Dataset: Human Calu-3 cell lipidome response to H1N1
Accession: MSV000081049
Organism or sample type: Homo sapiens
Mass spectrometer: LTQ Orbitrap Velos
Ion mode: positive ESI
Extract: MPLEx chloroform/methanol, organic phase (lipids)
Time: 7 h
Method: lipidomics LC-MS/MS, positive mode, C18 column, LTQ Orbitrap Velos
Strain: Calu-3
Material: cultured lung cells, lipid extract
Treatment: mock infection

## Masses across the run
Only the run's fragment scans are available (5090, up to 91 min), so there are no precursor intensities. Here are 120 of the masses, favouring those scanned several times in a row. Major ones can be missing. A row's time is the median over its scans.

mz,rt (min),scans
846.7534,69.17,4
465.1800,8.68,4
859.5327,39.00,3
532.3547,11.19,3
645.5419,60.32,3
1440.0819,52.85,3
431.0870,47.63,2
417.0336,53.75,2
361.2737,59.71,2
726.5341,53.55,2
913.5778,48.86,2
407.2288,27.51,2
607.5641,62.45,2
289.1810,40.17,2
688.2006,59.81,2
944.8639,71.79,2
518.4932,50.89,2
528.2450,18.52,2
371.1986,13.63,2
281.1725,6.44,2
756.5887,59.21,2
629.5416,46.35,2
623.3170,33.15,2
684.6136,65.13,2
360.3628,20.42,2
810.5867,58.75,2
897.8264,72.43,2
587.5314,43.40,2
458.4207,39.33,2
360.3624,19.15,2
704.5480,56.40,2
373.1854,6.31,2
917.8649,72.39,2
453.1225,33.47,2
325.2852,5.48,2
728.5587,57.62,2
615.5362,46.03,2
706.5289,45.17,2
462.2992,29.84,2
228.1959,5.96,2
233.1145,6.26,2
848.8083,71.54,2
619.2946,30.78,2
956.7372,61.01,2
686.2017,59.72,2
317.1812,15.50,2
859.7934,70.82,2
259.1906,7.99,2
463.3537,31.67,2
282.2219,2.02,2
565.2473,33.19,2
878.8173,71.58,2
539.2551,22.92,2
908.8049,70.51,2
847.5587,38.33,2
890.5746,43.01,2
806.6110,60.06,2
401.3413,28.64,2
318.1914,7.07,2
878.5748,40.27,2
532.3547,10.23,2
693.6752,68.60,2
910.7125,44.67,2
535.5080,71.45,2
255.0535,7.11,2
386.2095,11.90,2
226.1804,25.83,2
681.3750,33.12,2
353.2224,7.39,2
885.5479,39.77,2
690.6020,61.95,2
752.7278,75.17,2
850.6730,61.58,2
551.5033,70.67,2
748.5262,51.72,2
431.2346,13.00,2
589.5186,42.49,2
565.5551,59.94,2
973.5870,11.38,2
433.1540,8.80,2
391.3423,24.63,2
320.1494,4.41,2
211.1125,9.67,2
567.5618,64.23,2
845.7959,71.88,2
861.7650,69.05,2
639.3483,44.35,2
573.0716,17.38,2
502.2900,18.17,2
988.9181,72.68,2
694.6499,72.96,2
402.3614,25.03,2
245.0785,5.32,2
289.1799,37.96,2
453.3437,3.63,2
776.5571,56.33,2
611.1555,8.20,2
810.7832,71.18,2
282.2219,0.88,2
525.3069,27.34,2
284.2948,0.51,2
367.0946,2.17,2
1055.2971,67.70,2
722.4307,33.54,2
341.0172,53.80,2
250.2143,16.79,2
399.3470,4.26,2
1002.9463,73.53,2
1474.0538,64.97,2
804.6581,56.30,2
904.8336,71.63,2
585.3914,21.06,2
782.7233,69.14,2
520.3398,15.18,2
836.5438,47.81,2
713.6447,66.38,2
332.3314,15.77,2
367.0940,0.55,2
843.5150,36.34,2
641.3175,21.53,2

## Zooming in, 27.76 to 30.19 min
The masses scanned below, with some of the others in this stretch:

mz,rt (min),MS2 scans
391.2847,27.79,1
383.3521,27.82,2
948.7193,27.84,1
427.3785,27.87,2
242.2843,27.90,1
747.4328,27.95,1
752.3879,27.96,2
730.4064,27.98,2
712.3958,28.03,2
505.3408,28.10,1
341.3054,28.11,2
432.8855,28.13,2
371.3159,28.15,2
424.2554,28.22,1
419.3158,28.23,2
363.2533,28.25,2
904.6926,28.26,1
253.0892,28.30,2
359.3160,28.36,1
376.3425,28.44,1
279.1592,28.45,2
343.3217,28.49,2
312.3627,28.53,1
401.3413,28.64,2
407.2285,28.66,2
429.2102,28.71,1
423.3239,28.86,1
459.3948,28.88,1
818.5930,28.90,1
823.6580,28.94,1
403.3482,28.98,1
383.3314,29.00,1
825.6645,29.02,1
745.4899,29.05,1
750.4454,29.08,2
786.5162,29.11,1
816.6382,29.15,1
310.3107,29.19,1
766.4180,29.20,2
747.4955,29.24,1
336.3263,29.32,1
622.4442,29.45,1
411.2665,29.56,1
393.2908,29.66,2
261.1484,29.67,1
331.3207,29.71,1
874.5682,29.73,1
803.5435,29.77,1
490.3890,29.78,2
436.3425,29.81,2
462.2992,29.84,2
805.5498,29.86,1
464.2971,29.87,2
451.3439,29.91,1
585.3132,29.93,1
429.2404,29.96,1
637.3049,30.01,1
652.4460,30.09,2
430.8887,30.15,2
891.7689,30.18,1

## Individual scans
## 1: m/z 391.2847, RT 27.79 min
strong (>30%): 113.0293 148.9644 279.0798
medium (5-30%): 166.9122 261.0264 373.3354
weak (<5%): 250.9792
Ion formula probably C24H39O4+. A better scan would help confirm this. Much of the strong signal is not assigned to this ion.

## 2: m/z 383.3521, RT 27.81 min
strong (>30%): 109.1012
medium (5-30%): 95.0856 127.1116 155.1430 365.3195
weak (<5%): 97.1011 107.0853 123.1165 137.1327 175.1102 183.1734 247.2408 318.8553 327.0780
C24H47O3+; most likely C24H46O3 as [M+H]+. No structure assigned. Likely class: Fatty Acyls.
Peaks: m/z 95.0856 C7H11+; m/z 97.1011 C7H13+; m/z 109.1012 C8H13+; m/z 127.1116 C8H15O+; m/z 155.1430 C10H19O+

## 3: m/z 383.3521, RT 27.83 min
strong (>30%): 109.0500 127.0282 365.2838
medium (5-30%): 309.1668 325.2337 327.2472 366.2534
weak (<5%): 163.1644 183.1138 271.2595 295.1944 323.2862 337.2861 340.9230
Ion formula C24H47O3+; adduct and structure open. A better scan would help confirm this. Much of the strong signal is not assigned to this ion.

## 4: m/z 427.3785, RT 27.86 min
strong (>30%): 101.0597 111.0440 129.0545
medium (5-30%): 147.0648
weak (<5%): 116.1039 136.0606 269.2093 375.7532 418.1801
C26H51O4+; most likely C26H50O4 as [M+H]+. No structure assigned.
Chance of each structure for C26H50O4 [M+H]+: bis(8-methylnonyl) hexanedioate, CC(C)CCCCCCCOC(=O)CCCCC(=O)OCCCCCCCC(C)C (0.21); didecyl hexanedioate, CCCCCCCCCCOC(=O)CCCCC(=O)OCCCCCCCCCC (0.08); bis(5-methyl-2-propan-2-ylhexyl) hexanedioate, CC(C)CCC(COC(=O)CCCCC(=O)OCC(CCC(C)C)C(C)C)C(C)C (0.03); other (0.68)
Peaks: m/z 101.0597 C5H9O2+; m/z 111.0440 C6H7O2+; m/z 129.0545 C6H9O3+; m/z 147.0648 C6H11O4+

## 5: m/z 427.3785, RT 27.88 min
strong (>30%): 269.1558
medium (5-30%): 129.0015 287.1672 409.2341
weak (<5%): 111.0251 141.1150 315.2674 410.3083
Ion formula C26H51O4+; adduct and structure open. A better scan would help confirm this. Much of the strong signal is not assigned to this ion.

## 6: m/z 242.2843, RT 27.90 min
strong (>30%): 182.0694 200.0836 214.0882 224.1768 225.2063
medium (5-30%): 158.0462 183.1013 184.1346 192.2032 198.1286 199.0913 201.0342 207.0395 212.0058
Ion formula probably C16H36N+. Much of the strong signal is not assigned to this ion.

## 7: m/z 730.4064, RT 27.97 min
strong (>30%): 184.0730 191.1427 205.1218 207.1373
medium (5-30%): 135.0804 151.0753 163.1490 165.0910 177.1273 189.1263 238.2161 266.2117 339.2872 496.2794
By mass alone: 163.1490 C12H19+, 135.0804 C9H11O+. Formula: undetermined. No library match.

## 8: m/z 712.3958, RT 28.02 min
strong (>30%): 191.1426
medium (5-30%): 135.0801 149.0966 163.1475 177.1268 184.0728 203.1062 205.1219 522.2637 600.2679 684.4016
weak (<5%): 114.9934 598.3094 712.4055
By mass alone: 163.1475 C12H19+, 149.0966 C10H13O+. Formula: undetermined. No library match.

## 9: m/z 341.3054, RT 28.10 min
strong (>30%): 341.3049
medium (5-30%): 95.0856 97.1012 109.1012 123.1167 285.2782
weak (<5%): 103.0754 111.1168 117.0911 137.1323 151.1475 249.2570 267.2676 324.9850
Probably MG 18:0, C21H42O4, as [M+H-H2O]+.
Peaks: m/z 95.0856 C7H11+; m/z 97.1012 C7H13+; m/z 103.0754 C5H11O2+; m/z 109.1012 C8H13+; m/z 111.1168 C8H15+; m/z 117.0911 C6H13O2+; m/z 123.1167 C9H15+; m/z 137.1323 C10H17+; m/z 151.1475 C11H19+; m/z 249.2570 C18H33+; m/z 267.2676 C18H35O+; m/z 285.2782 C18H37O2+; m/z 341.3049 C21H41O3+ (precursor)

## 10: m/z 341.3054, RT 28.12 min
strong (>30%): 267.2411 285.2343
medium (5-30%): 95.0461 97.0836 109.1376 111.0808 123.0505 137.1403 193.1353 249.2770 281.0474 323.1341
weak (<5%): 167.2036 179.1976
Ion formula C21H41O3+; adduct and structure open. A better scan would help confirm this.

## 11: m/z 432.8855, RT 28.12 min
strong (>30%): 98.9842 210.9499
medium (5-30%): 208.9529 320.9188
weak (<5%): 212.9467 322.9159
Likely inorganic or metal-containing ion.

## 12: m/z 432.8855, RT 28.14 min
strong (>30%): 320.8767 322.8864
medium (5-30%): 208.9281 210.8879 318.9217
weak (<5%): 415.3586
Likely inorganic or metal-containing ion. A better scan would help confirm this.

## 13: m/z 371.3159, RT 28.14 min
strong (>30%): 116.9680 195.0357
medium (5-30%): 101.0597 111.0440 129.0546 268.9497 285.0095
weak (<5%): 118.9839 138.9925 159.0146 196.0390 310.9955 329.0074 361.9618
Ion formula C22H43O4+; adduct and structure open. Much of the strong signal is not assigned to this ion.

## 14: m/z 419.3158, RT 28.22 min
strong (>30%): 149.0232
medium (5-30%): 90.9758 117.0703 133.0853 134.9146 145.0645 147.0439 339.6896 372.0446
C26H43O4+; most likely C26H42O4 as [M+H]+. No structure assigned. Likely class: Benzene and substituted derivatives.
Chance of each structure for C26H42O4 [M+H]+: Diisononyl phthalate, CC(C)CCCCCCOC(=O)c1ccccc1C(=O)OCCCCCCC(C)C (0.18); Octyl decyl phthalate, CCCCCCCCCCOC(=O)c1ccccc1C(=O)OCCCCCCCC (0.06); Di(2-nonyl) phthalate, CCCCCCCC(C)OC(=O)c1ccccc1C(=O)OC(C)CCCCCCC (0.03); Dinonyl phthalate, CCCCCCCCCOC(=O)c1ccccc1C(=O)OCCCCCCCCC (0.03); other (0.70)
Peaks: m/z 117.0703 C9H9+; m/z 145.0645 C10H9O+; m/z 147.0439 C9H7O2+; m/z 149.0232 C8H5O3+

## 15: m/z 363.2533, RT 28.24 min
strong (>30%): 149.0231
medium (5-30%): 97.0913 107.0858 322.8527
[M+H]+ of C22H34O4; a weak lead is Diheptyl phthalate, CCCCCCCOC(=O)c1ccccc1C(=O)OCCCCCCC or something close to it. Likely class: Benzene and substituted derivatives.
Chance of each structure for C22H34O4 [M+H]+: Diheptyl phthalate, CCCCCCCOC(=O)c1ccccc1C(=O)OCCCCCCC (0.27); Diisoheptyl phthalate, CC(C)CCCCOC(=O)c1ccccc1C(=O)OCCCCC(C)C (0.07); other (0.66)
Peaks: m/z 107.0858 C8H11+; m/z 149.0231 C8H5O3+

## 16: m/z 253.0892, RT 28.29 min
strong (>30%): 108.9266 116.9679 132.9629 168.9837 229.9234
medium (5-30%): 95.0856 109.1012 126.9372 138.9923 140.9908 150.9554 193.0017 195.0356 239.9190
By mass alone: 109.1012 C8H13+, 95.0856 C7H11+. Formula: undetermined. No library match.

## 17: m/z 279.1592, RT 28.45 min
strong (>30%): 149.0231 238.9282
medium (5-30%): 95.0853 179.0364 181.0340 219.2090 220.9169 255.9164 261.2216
C16H23O4+; most likely C16H22O4 as [M+H]+. No structure assigned. Likely class: Benzene and substituted derivatives. A better scan would help confirm this.
Chance of each structure for C16H22O4 [M+H]+: Dibutyl phthalate, CCCCOC(=O)c1ccccc1C(=O)OCCCC (0.08); Octyl hydrogen phthalate, CCCCCCCCOC(=O)c1ccccc1C(=O)O (0.03); Diisobutyl phthalate, CC(C)COC(=O)c1ccccc1C(=O)OCC(C)C (0.03); other (0.86)
Peaks: m/z 95.0853 C7H11+; m/z 149.0231 C8H5O3+

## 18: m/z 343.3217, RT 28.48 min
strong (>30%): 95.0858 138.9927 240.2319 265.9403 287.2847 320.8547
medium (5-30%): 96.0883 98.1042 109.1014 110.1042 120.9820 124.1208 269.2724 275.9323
By mass alone: 109.1014 C8H13+, 95.0858 C7H11+. Formula: undetermined. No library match.

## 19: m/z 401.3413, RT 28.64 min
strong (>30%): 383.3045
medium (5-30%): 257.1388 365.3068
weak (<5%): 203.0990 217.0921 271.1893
Ion formula C27H45O2+; adduct and structure open. A better scan would help confirm this. Much of the strong signal is not assigned to this ion.

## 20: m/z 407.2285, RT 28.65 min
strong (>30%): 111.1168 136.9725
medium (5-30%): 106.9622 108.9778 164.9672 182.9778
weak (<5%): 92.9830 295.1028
C20H39O4S2+; most likely C20H38O4S2 as [M+H]+. No structure assigned.
Chance of each structure for C20H38O4S2 [M+H]+: CCCCC(CC)COC(=O)CSSCC(=O)OCC(CC)CCCC (0.14); CC(C)CCCCCOC(=O)CSSCC(=O)OCCCCCC(C)C (0.12); octyl 2-[(2-octoxy-2-oxoethyl)disulfanyl]acetate, CCCCCCCCOC(=O)CSSCC(=O)OCCCCCCCC (0.06); other (0.68)
Peaks: m/z 106.9622 C2H3OS2+; m/z 108.9778 C2H5OS2+; m/z 111.1168 C8H15+; m/z 136.9725 C3H5O2S2+; m/z 164.9672 C4H5O3S2+; m/z 182.9778 C4H7O4S2+

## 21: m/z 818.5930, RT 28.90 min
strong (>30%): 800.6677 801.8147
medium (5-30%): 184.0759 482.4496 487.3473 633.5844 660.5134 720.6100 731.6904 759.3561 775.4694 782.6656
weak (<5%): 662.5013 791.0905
Ion formula probably C44H85NO10P+. Much of the strong signal is not assigned to this ion.

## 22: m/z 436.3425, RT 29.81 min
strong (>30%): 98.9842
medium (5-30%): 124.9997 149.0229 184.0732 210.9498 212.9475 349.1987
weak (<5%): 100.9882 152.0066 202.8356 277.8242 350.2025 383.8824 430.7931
Ion formula probably C26H46NO4+. A better scan would help confirm this. Much of the strong signal is not assigned to this ion.

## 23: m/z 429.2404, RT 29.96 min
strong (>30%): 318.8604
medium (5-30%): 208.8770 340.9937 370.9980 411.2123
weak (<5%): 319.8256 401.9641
Ion formula probably C24H38KO4+. Another ion of the same compound would help confirm this. Much of the strong signal is not assigned to this ion.

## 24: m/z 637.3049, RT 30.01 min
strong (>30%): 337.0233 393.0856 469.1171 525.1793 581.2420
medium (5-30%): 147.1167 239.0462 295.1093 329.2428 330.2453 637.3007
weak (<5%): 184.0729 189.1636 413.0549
Ion formula probably C33H51O8P2+.
Chance of each structure for C33H50O8P2 [M+H]+: CC(C)(C)c1ccc(OP2(=O)OCC3(CO2)COP(=O)(Oc2ccc(C(C)(C)C)cc2C(C)(C)C)OC3)c(C(C)(C)C)c1 (0.28); other (0.72)
Peaks: m/z 147.1167 C11H15+; m/z 239.0462 C11H12O4P+; m/z 295.1093 C15H20O4P+; m/z 337.0233 C11H15O8P2+; m/z 393.0856 C15H23O8P2+; m/z 469.1171 C21H27O8P2+; m/z 525.1793 C25H35O8P2+; m/z 581.2420 C29H43O8P2+; m/z 637.3007 C33H51O8P2+ (precursor)

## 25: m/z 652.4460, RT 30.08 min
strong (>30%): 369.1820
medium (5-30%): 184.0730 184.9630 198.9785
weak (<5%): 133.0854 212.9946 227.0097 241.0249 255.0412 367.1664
Formula candidates: C33H68NO7P2+ 0.49. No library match.

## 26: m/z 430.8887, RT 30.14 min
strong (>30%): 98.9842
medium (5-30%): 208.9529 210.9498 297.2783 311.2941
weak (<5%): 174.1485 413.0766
Likely inorganic or metal-containing ion.

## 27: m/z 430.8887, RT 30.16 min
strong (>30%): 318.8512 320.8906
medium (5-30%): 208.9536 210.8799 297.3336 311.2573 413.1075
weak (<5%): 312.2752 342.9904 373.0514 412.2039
Likely inorganic or metal-containing ion. A better scan would help confirm this.

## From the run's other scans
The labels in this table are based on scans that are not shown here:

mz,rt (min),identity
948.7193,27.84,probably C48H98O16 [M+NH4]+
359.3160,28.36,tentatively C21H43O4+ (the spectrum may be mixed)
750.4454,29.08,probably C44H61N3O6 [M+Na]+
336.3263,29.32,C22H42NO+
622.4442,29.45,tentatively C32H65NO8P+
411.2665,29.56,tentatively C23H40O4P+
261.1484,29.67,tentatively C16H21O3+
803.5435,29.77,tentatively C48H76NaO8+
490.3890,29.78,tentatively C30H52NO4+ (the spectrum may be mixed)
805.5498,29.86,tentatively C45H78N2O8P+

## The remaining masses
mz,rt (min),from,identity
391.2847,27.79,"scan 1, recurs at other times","tentatively C24H39O4+ (the spectrum may be mixed) (perhaps background, or a peak's tail)"
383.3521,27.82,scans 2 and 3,probably C24H46O3 [M+H]+
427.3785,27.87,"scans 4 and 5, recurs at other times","probably C26H50O4 [M+H]+ (perhaps background, or a peak's tail)"
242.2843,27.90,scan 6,tentatively C16H36N+ (the spectrum may be mixed)
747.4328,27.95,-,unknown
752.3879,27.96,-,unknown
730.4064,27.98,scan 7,unknown
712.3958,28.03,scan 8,unknown
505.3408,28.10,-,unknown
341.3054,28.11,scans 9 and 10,"likely MG 18:0, C21H42O4 [M+H-H2O]+"
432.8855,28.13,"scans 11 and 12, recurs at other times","probably an inorganic or metal-containing ion (perhaps background, or a peak's tail)"
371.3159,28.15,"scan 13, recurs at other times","probably C22H43O4+ (the spectrum may be mixed) (perhaps background, or a peak's tail)"
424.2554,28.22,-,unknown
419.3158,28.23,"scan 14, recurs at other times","probably C26H42O4 [M+H]+ (perhaps background, or a peak's tail)"
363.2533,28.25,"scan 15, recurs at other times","tentatively Diheptyl phthalate or an isomer, C22H34O4 [M+H]+, usually a lab contaminant (perhaps background, or a peak's tail)"
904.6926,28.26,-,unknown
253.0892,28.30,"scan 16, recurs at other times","unknown (perhaps background, or a peak's tail)"
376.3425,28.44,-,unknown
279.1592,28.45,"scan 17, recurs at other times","probably C16H22O4 [M+H]+ (perhaps background, or a peak's tail)"
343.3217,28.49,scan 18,unknown
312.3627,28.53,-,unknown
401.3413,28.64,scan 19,probably C27H45O2+ (the spectrum may be mixed)
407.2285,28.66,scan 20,probably C20H38O4S2 [M+H]+
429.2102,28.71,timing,probably [M+Na]+ of the molecule that gives 407.2285 (C20H38O4S2)
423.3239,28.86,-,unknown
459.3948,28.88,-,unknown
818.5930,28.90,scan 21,tentatively C44H85NO10P+ (the spectrum may be mixed)
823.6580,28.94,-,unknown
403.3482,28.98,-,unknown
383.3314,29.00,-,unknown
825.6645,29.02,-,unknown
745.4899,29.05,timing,probably [M+NH4]+ of the molecule that gives 750.4454 (C44H61N3O6)
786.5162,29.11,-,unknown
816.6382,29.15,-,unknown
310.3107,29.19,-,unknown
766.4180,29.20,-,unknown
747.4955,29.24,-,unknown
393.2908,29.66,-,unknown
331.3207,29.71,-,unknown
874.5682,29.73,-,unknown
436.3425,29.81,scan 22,tentatively C26H46NO4+ (the spectrum may be mixed)
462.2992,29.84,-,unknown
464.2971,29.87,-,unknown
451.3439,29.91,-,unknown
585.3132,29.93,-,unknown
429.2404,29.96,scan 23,tentatively C24H38KO4+ (the spectrum may be mixed)
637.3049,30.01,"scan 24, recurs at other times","tentatively C33H51O8P2+ (perhaps background, or a peak's tail)"
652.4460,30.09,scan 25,unknown
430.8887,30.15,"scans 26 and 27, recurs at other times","probably an inorganic or metal-containing ion (perhaps background, or a peak's tail)"
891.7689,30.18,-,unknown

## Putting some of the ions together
- At 28.66 min, 2 masses probably come from one molecule, C20H38O4S2: 407.2285 [M+H]+ and 429.2102 [M+Na]+.
- At 29.08 min, 2 masses probably come from one molecule, C44H61N3O6: 750.4454 [M+Na]+ and 745.4899 [M+NH4]+.